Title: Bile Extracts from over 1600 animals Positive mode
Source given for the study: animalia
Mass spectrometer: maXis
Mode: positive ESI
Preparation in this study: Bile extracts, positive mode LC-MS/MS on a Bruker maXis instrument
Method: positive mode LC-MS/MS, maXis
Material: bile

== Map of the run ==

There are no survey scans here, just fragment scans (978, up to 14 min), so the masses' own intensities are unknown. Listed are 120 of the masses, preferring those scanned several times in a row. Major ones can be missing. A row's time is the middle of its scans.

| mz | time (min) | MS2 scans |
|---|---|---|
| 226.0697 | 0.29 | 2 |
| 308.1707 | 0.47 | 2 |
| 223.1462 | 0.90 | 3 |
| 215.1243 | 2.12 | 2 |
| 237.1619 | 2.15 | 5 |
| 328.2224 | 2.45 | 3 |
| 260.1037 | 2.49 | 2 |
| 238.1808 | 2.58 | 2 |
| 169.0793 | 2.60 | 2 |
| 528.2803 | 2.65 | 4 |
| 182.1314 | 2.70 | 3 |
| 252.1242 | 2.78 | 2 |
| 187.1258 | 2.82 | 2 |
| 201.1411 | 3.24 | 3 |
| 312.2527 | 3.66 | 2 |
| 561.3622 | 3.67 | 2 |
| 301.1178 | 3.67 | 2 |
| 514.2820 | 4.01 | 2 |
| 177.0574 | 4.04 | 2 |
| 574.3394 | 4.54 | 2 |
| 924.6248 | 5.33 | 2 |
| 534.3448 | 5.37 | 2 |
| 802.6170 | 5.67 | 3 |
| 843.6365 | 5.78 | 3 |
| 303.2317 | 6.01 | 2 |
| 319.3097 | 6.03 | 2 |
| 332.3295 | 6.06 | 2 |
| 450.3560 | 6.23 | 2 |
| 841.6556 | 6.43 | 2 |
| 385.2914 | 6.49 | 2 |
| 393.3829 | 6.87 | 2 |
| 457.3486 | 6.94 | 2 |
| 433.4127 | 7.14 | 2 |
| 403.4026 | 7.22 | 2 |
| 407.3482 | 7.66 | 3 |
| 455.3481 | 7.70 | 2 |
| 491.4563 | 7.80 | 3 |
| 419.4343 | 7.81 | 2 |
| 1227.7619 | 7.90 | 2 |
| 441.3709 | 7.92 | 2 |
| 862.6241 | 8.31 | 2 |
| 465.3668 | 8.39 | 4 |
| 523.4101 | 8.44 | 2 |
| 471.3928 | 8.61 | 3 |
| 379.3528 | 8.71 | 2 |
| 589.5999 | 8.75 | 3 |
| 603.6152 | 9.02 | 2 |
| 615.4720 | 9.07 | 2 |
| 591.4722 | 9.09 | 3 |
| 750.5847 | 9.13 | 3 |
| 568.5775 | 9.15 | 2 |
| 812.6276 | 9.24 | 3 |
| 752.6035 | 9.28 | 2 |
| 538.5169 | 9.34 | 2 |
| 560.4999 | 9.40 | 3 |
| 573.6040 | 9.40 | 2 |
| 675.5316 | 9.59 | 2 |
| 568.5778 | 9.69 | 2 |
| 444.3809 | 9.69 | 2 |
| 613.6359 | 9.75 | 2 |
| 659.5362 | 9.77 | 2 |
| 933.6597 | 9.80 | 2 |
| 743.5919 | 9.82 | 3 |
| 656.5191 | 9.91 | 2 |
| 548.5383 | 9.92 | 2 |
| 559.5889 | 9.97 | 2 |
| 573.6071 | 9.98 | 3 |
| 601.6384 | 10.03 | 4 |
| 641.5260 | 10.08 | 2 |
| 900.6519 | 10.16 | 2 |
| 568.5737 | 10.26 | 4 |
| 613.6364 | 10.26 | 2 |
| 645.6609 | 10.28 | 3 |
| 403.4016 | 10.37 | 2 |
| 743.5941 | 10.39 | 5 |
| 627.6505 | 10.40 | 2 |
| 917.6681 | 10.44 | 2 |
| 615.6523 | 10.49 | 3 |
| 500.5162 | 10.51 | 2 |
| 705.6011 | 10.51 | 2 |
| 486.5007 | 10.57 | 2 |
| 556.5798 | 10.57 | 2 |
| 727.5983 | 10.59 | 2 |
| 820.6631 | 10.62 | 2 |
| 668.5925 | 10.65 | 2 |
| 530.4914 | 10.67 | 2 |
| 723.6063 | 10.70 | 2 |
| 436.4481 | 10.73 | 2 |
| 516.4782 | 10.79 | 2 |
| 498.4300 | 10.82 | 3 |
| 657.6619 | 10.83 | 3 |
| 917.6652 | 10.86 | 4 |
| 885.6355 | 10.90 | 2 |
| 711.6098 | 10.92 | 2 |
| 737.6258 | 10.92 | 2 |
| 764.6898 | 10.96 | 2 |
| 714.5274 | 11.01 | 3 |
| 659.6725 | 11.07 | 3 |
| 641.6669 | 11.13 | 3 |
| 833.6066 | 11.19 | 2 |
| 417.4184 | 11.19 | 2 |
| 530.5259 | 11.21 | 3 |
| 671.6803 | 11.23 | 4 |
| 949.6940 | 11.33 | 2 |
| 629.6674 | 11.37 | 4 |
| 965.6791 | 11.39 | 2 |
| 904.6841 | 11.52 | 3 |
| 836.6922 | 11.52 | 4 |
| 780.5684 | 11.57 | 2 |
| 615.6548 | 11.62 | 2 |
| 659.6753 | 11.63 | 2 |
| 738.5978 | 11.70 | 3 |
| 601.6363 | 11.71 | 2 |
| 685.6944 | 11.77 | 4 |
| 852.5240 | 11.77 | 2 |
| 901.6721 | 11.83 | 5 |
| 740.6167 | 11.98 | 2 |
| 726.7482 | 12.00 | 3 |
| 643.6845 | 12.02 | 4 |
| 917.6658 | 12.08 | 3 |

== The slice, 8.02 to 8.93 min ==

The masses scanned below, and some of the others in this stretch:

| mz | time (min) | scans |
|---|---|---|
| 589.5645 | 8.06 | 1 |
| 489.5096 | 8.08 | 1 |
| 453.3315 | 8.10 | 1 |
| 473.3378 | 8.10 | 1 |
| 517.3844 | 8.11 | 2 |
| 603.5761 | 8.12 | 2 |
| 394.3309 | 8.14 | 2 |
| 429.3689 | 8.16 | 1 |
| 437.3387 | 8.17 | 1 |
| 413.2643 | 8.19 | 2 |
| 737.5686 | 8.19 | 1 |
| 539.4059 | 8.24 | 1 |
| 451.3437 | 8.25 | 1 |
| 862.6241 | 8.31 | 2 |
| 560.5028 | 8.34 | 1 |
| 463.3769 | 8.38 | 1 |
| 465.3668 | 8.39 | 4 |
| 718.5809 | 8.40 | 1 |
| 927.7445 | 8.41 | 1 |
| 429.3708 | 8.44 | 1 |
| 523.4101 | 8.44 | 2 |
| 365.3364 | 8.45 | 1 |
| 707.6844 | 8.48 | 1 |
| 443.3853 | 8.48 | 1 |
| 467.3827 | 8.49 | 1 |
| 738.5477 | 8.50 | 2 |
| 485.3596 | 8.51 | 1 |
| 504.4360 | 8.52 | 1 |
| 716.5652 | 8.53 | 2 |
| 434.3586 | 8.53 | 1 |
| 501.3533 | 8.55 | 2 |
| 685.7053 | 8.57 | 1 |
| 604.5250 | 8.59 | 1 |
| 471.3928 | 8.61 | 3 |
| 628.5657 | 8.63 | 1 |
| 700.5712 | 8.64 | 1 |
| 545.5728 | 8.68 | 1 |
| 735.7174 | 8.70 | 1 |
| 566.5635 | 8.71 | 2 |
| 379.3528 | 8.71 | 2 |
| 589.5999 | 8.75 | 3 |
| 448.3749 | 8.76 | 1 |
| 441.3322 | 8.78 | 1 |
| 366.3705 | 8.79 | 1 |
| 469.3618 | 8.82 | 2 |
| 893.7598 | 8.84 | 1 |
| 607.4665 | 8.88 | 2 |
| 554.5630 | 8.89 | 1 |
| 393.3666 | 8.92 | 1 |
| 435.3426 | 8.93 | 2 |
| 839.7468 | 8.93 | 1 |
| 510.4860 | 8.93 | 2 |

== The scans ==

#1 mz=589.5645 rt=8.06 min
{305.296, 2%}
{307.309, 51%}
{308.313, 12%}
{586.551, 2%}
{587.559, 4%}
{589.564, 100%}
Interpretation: Ion formula probably C38H73N2O2+. Estimated probability 0.55.
Structure candidates for C38H72N2O2 [M+H]+, most likely first:
- CCCCCCCCC=CCCCCCCCC(=O)N(C)N(C)C(=O)CCCCCCCC=CCCCCCCCC, p=7%
- Ethylene dioleamide, CCCCCCCCC=CCCCCCCCC(=O)NCCNC(=O)CCCCCCCC=CCCCCCCCC, p=4%
- N-[2-[[(E)-octadec-6-enoyl]amino]ethyl]octadec-6-enamide, CCCCCCCCCCCC=CCCCCC(=O)NCCNC(=O)CCCCC=CCCCCCCCCCCC, p=4%
- N-[2-[[(E)-octadec-11-enoyl]amino]ethyl]octadec-11-enamide, CCCCCCC=CCCCCCCCCCC(=O)NCCNC(=O)CCCCCCCCCC=CCCCCCC, p=3%
- something else, p=82%
Peaks:
- 307.309 = C20H39N2+
- 589.564 = precursor

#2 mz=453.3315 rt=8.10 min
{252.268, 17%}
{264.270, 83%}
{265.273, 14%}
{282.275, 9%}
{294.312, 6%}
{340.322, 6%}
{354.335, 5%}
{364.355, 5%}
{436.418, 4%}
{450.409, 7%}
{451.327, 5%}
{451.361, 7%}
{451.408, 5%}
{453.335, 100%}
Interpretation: Candidate ion formulas, none certain: C25H45N2O5+ 0.13.

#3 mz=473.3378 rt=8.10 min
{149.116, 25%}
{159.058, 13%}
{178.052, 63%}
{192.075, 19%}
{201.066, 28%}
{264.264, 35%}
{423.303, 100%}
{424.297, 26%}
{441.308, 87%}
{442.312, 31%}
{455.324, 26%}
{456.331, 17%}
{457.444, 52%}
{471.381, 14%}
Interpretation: C28H45N2O4+; most likely C28H44N2O4 as [M+H]+. No structure assigned. Estimated probability 0.70. Class: Steroids and steroid derivatives.
Structure candidates for C28H44N2O4 [M+H]+, most likely first:
- CCOc1cnn(CC(=O)C2CCC3C4CCC5CC(C)(O)CCC5(COC)C4CCC23C)c1, p=39%
- CCOc1cnn(CC(=O)C2CCC3C4CCC5CC(O)(COC)CCC5(C)C4CCC23C)c1, p=15%
- something else, p=46%
Peaks:
- 201.066 = C11H9N2O2+
- 423.303 = C27H39N2O2+
- 441.308 = C27H41N2O3+
- 455.324 = C28H43N2O3+

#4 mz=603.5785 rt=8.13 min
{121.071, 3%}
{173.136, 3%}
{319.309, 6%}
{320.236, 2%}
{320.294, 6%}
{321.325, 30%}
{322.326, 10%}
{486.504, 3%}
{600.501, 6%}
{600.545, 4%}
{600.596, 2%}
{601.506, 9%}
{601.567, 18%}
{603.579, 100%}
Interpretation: Candidate ion formulas, none certain: C39H75N2O2+ 0.12.

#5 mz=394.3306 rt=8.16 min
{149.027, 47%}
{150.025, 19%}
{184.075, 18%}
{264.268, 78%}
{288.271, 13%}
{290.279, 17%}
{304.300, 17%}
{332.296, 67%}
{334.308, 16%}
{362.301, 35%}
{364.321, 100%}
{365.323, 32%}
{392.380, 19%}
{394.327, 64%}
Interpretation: Candidate ion formulas, none certain: C24H44NO3+ 0.63. The first would be C24H43NO3 as [M+H]+. Under C24H44NO3+: assigned ions: 364.321 C23H42NO2+, 332.296 C22H38NO+, 304.300 C21H38N+, 288.271 C20H34N+, 264.268 C18H34N+. Mass differences fit CH2O to 364.321.

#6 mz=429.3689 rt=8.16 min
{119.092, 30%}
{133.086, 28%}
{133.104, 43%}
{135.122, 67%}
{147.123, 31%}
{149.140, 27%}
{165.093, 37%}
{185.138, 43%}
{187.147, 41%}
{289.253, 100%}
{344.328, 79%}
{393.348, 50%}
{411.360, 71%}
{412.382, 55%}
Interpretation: Candidate ion formulas, none certain: C24H49N2O4+ 0.38. Mass differences fit H2O to 411.360, 2 H2O to 393.348. By mass alone: 149.140 C5H17N4O+, 147.123 C5H15N4O+.

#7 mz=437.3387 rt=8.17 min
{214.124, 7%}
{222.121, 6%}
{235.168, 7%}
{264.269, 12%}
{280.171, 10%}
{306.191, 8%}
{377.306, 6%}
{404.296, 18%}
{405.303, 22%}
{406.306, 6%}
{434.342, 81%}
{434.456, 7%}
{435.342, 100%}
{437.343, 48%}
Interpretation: Ion formula probably C28H46NaO2+. This ion alone may not settle the call. Some main peaks are unassigned, so the spectrum may be mixed.

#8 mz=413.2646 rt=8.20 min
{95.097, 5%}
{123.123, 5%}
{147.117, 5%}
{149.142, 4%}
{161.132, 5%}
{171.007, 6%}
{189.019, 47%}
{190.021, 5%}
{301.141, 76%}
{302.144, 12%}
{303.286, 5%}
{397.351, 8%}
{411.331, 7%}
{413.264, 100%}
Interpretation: [M+Na]+ of C24H38O4; a weak lead is Dioctyl Phthalate, CCCCCCCCOC(=O)c1ccccc1C(=O)OCCCCCCCC or something close to it. Estimated probability 0.56. Class: Benzene and substituted derivatives.
Peaks:
- 147.117 = C11H15+
- 161.132 = C12H17+
- 301.141 = C16H22NaO4+
- 413.264 = precursor

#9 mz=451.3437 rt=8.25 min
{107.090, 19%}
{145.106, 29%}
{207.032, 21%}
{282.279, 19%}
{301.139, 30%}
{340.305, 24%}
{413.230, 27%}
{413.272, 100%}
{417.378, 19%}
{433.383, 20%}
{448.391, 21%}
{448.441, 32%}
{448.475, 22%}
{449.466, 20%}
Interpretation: No confident match or formula.

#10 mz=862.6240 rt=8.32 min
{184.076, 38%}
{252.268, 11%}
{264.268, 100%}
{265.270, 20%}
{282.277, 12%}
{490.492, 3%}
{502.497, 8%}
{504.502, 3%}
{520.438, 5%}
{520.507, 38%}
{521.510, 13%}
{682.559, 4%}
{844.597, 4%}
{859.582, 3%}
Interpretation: Level 3: C46H87NO13 | [M+H]+ | Hex2Cer 18:1;O2/16:0 or isomer. (dihexosylceramide).
Peaks:
- 252.268 = C17H34N+
- 264.268 = C18H34N+
- 282.277 = C18H36NO+
- 502.497 = C34H64NO+
- 520.507 = C34H66NO2+
- 682.559 = C40H76NO7+

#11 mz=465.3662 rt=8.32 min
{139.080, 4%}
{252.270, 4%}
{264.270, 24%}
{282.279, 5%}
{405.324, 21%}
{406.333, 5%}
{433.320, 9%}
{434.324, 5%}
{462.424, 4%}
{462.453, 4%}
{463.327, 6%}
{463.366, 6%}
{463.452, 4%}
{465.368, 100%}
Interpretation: Candidate ion formulas, none certain: C27H49N2O4+ 0.37. Mass differences fit CH5N to 434.324.

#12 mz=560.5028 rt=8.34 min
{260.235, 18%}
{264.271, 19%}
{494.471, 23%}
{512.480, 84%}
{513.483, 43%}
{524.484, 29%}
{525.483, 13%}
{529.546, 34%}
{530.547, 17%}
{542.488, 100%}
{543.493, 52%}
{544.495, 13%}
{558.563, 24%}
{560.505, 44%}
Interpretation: Ion formula probably C36H66NO3+.

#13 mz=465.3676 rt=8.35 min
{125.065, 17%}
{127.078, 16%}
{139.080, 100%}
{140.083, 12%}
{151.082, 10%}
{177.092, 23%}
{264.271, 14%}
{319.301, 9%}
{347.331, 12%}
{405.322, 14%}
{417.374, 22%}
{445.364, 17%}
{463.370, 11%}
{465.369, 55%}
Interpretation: Mass differences fit HF to 445.364.

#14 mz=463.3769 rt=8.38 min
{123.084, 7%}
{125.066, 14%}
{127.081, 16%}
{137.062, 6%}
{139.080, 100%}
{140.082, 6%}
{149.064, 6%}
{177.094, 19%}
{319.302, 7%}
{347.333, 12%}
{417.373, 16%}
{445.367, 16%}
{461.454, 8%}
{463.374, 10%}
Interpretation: Ion formula probably C29H51O4+. Some main peaks are unassigned, so the spectrum may be mixed.

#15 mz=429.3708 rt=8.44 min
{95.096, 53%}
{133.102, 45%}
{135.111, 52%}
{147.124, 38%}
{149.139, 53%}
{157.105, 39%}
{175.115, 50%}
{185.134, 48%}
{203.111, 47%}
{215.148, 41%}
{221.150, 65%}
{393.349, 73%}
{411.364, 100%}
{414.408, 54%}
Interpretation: Composition C29H49O2+; not identified further. Some main peaks are unassigned, so the spectrum may be mixed.

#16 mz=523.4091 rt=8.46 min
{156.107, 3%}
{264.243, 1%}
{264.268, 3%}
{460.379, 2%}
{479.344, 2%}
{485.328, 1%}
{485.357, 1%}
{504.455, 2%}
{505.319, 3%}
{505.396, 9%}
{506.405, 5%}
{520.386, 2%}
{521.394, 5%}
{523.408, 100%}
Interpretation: Ion formula probably C30H55N2O5+.

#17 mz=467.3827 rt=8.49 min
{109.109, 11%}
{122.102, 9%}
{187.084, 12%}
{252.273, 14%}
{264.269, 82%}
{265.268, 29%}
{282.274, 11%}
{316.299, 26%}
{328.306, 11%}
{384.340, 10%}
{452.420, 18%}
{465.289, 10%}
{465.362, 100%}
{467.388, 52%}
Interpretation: Ion formula probably C27H51N2O4+.

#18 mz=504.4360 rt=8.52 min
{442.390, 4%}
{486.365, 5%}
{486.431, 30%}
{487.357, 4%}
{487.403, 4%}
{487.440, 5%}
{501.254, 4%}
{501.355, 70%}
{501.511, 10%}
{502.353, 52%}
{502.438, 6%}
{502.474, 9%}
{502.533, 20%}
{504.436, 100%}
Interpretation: Composition C30H59NNaO3+; not identified further. This ion alone may not settle the call.

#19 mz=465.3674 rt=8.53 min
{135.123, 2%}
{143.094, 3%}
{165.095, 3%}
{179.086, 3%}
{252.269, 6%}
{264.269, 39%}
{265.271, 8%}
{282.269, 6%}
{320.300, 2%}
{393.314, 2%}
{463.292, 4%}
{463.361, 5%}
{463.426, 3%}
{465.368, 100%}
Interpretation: Candidate ion formulas, none certain: C27H49N2O4+ 0.26.

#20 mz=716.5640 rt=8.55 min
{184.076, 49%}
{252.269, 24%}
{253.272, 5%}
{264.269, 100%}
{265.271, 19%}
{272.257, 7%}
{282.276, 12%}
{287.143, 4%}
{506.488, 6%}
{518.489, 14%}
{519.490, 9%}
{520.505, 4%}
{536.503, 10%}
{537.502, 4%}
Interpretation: C40H77NO9, [M+H]+: HexCer 34:1;O3 or an isomer (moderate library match). Sum composition; the individual chains are not resolved. Class: hexosylceramide.
Peaks:
- 184.076 = C12H10NO+
- 252.269 = C17H34N+
- 264.269 = C18H34N+
- 518.489 = C38H62+•

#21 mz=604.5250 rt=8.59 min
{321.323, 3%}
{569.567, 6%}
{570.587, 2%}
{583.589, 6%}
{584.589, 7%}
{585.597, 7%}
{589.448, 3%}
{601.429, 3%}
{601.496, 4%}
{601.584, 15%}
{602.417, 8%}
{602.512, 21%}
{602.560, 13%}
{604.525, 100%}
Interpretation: Composition C36H71NNaO4+; not identified further. This ion alone may not settle the call.

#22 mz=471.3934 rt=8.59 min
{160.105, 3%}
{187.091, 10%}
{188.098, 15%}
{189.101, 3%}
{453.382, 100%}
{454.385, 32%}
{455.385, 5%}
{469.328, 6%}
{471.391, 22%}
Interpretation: C30H51N2O2+; most likely C30H50N2O2 as [M+H]+. No structure assigned. Estimated probability 0.76.
Peaks:
- 453.382 = C30H49N2O+
- 471.391 = precursor

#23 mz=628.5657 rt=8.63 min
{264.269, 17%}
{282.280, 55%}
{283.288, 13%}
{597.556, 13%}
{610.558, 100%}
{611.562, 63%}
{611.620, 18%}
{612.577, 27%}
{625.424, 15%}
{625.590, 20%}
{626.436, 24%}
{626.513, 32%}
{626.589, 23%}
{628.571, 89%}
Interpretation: Probably Cer 41:5;O2, C41H73NO3, as [M+H]+. Estimated probability 0.74.
Peaks:
- 264.269 = C18H34N+
- 282.280 = C18H36NO+
- 610.558 = C41H72NO2+
- 611.562 = C41H73NO2+•
- 628.571 = precursor

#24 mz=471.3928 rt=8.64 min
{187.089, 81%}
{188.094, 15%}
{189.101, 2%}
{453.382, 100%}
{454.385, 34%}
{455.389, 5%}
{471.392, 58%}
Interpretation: C30H51N2O2+; most likely C30H50N2O2 as [M+H]+. No structure assigned.

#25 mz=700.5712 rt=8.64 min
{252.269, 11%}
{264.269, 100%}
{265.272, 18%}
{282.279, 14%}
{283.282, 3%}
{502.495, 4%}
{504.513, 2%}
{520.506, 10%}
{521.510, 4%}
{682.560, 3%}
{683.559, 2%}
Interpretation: [M+H]+ of HexCer 18:1;O2/16:0, C40H77NO8 (rule-based lipid annotation).
Peaks:
- 252.269 = C17H34N+
- 264.269 = C18H34N+
- 282.279 = C18H36NO+
- 502.495 = C34H64NO+
- 520.506 = C34H66NO2+

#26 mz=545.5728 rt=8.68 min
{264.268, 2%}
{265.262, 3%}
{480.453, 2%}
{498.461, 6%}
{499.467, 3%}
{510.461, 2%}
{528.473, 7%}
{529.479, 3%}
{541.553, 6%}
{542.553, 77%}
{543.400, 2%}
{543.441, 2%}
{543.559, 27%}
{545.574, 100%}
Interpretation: Candidate ion formulas, none certain: C37H73N2+ 0.23.

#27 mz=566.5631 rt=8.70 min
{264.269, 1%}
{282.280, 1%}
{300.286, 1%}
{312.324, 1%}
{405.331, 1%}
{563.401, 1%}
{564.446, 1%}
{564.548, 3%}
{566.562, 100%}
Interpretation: Candidate ion formulas, none certain: C40H72N+ 0.41.

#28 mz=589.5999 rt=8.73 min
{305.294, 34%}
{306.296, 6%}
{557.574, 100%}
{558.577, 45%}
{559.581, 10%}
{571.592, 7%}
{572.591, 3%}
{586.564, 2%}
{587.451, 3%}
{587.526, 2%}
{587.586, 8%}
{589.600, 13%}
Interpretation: Reads as inorganic or metal-containing ion. Estimated probability 0.80.

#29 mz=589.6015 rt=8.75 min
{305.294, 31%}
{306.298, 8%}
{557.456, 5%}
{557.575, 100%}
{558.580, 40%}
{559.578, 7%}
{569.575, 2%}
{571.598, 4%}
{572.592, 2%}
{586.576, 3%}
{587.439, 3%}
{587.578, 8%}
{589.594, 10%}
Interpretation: Reads as inorganic or metal-containing ion. Estimated probability 0.80.

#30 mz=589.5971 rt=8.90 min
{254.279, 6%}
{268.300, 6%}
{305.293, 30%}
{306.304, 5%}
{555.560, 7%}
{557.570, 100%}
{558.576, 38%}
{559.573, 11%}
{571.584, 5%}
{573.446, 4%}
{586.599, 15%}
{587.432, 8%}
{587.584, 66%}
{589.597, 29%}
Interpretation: Reads as inorganic or metal-containing ion. A better scan would help confirm this. Estimated probability 0.73.

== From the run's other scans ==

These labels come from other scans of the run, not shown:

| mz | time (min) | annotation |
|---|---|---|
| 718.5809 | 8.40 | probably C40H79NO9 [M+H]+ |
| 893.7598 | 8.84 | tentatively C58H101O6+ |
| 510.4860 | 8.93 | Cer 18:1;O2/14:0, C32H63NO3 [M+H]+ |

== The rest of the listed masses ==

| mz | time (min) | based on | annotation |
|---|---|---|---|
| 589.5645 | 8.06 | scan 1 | tentatively C38H73N2O2+ |
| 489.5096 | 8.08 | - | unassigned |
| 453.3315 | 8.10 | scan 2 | unassigned |
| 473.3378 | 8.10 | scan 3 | probably C28H44N2O4 [M+H]+ |
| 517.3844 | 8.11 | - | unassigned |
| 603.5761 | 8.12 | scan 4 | unassigned |
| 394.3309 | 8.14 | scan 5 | unassigned |
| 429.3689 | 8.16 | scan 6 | unassigned |
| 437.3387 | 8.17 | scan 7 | tentatively C28H46NaO2+ (the spectrum may be mixed) |
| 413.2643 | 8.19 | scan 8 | tentatively Dioctyl Phthalate or an isomer, C24H38O4 [M+Na]+, usually a lab contaminant |
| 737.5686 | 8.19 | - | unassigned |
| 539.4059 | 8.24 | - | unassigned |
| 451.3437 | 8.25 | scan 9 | unassigned |
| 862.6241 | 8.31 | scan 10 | tentatively Hex2Cer 18:1;O2/16:0 or an isomer, C46H87NO13 [M+H]+ |
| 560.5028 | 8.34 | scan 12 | tentatively C36H66NO3+ |
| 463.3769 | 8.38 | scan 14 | tentatively C29H51O4+ (the spectrum may be mixed) |
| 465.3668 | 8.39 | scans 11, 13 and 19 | unassigned |
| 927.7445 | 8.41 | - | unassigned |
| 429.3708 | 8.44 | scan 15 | probably C29H49O2+ (the spectrum may be mixed) |
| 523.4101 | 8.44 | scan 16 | tentatively C30H55N2O5+ |
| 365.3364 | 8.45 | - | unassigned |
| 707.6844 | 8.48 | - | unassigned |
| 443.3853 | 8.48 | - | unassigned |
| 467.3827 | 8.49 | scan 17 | tentatively C27H51N2O4+ |
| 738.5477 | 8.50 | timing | probably [M+Na]+ of the molecule that gives 716.5652 (tentatively HexCer 34:1;O3 or an isomer) |
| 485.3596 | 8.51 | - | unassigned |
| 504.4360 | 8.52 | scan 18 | probably C30H59NNaO3+ |
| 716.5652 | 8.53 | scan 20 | tentatively HexCer 34:1;O3 or an isomer, C40H77NO9 [M+H]+ |
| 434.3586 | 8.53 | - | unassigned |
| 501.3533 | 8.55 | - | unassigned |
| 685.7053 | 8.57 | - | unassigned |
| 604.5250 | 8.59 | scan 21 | probably C36H71NNaO4+ |
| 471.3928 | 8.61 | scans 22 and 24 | probably C30H50N2O2 [M+H]+ |
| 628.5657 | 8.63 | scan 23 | likely Cer 41:5;O2, C41H73NO3 [M+H]+ |
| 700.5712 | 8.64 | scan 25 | HexCer 18:1;O2/16:0, C40H77NO8 [M+H]+ |
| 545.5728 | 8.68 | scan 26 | unassigned |
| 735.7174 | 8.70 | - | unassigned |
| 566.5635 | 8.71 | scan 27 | unassigned |
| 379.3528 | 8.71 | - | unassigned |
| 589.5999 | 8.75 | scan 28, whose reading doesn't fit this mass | unassigned |
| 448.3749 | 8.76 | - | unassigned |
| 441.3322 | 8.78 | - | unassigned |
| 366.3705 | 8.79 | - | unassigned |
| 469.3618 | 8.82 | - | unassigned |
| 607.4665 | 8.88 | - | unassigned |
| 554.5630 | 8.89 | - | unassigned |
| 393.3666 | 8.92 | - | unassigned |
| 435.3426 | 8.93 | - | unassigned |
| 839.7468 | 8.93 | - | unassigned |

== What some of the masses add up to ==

- At 8.53 min, 2 masses probably come from one molecule, tentatively HexCer 34:1;O3 or an isomer (C40H77NO9): 716.5652 [M+H]+ and 738.5477 [M+Na]+.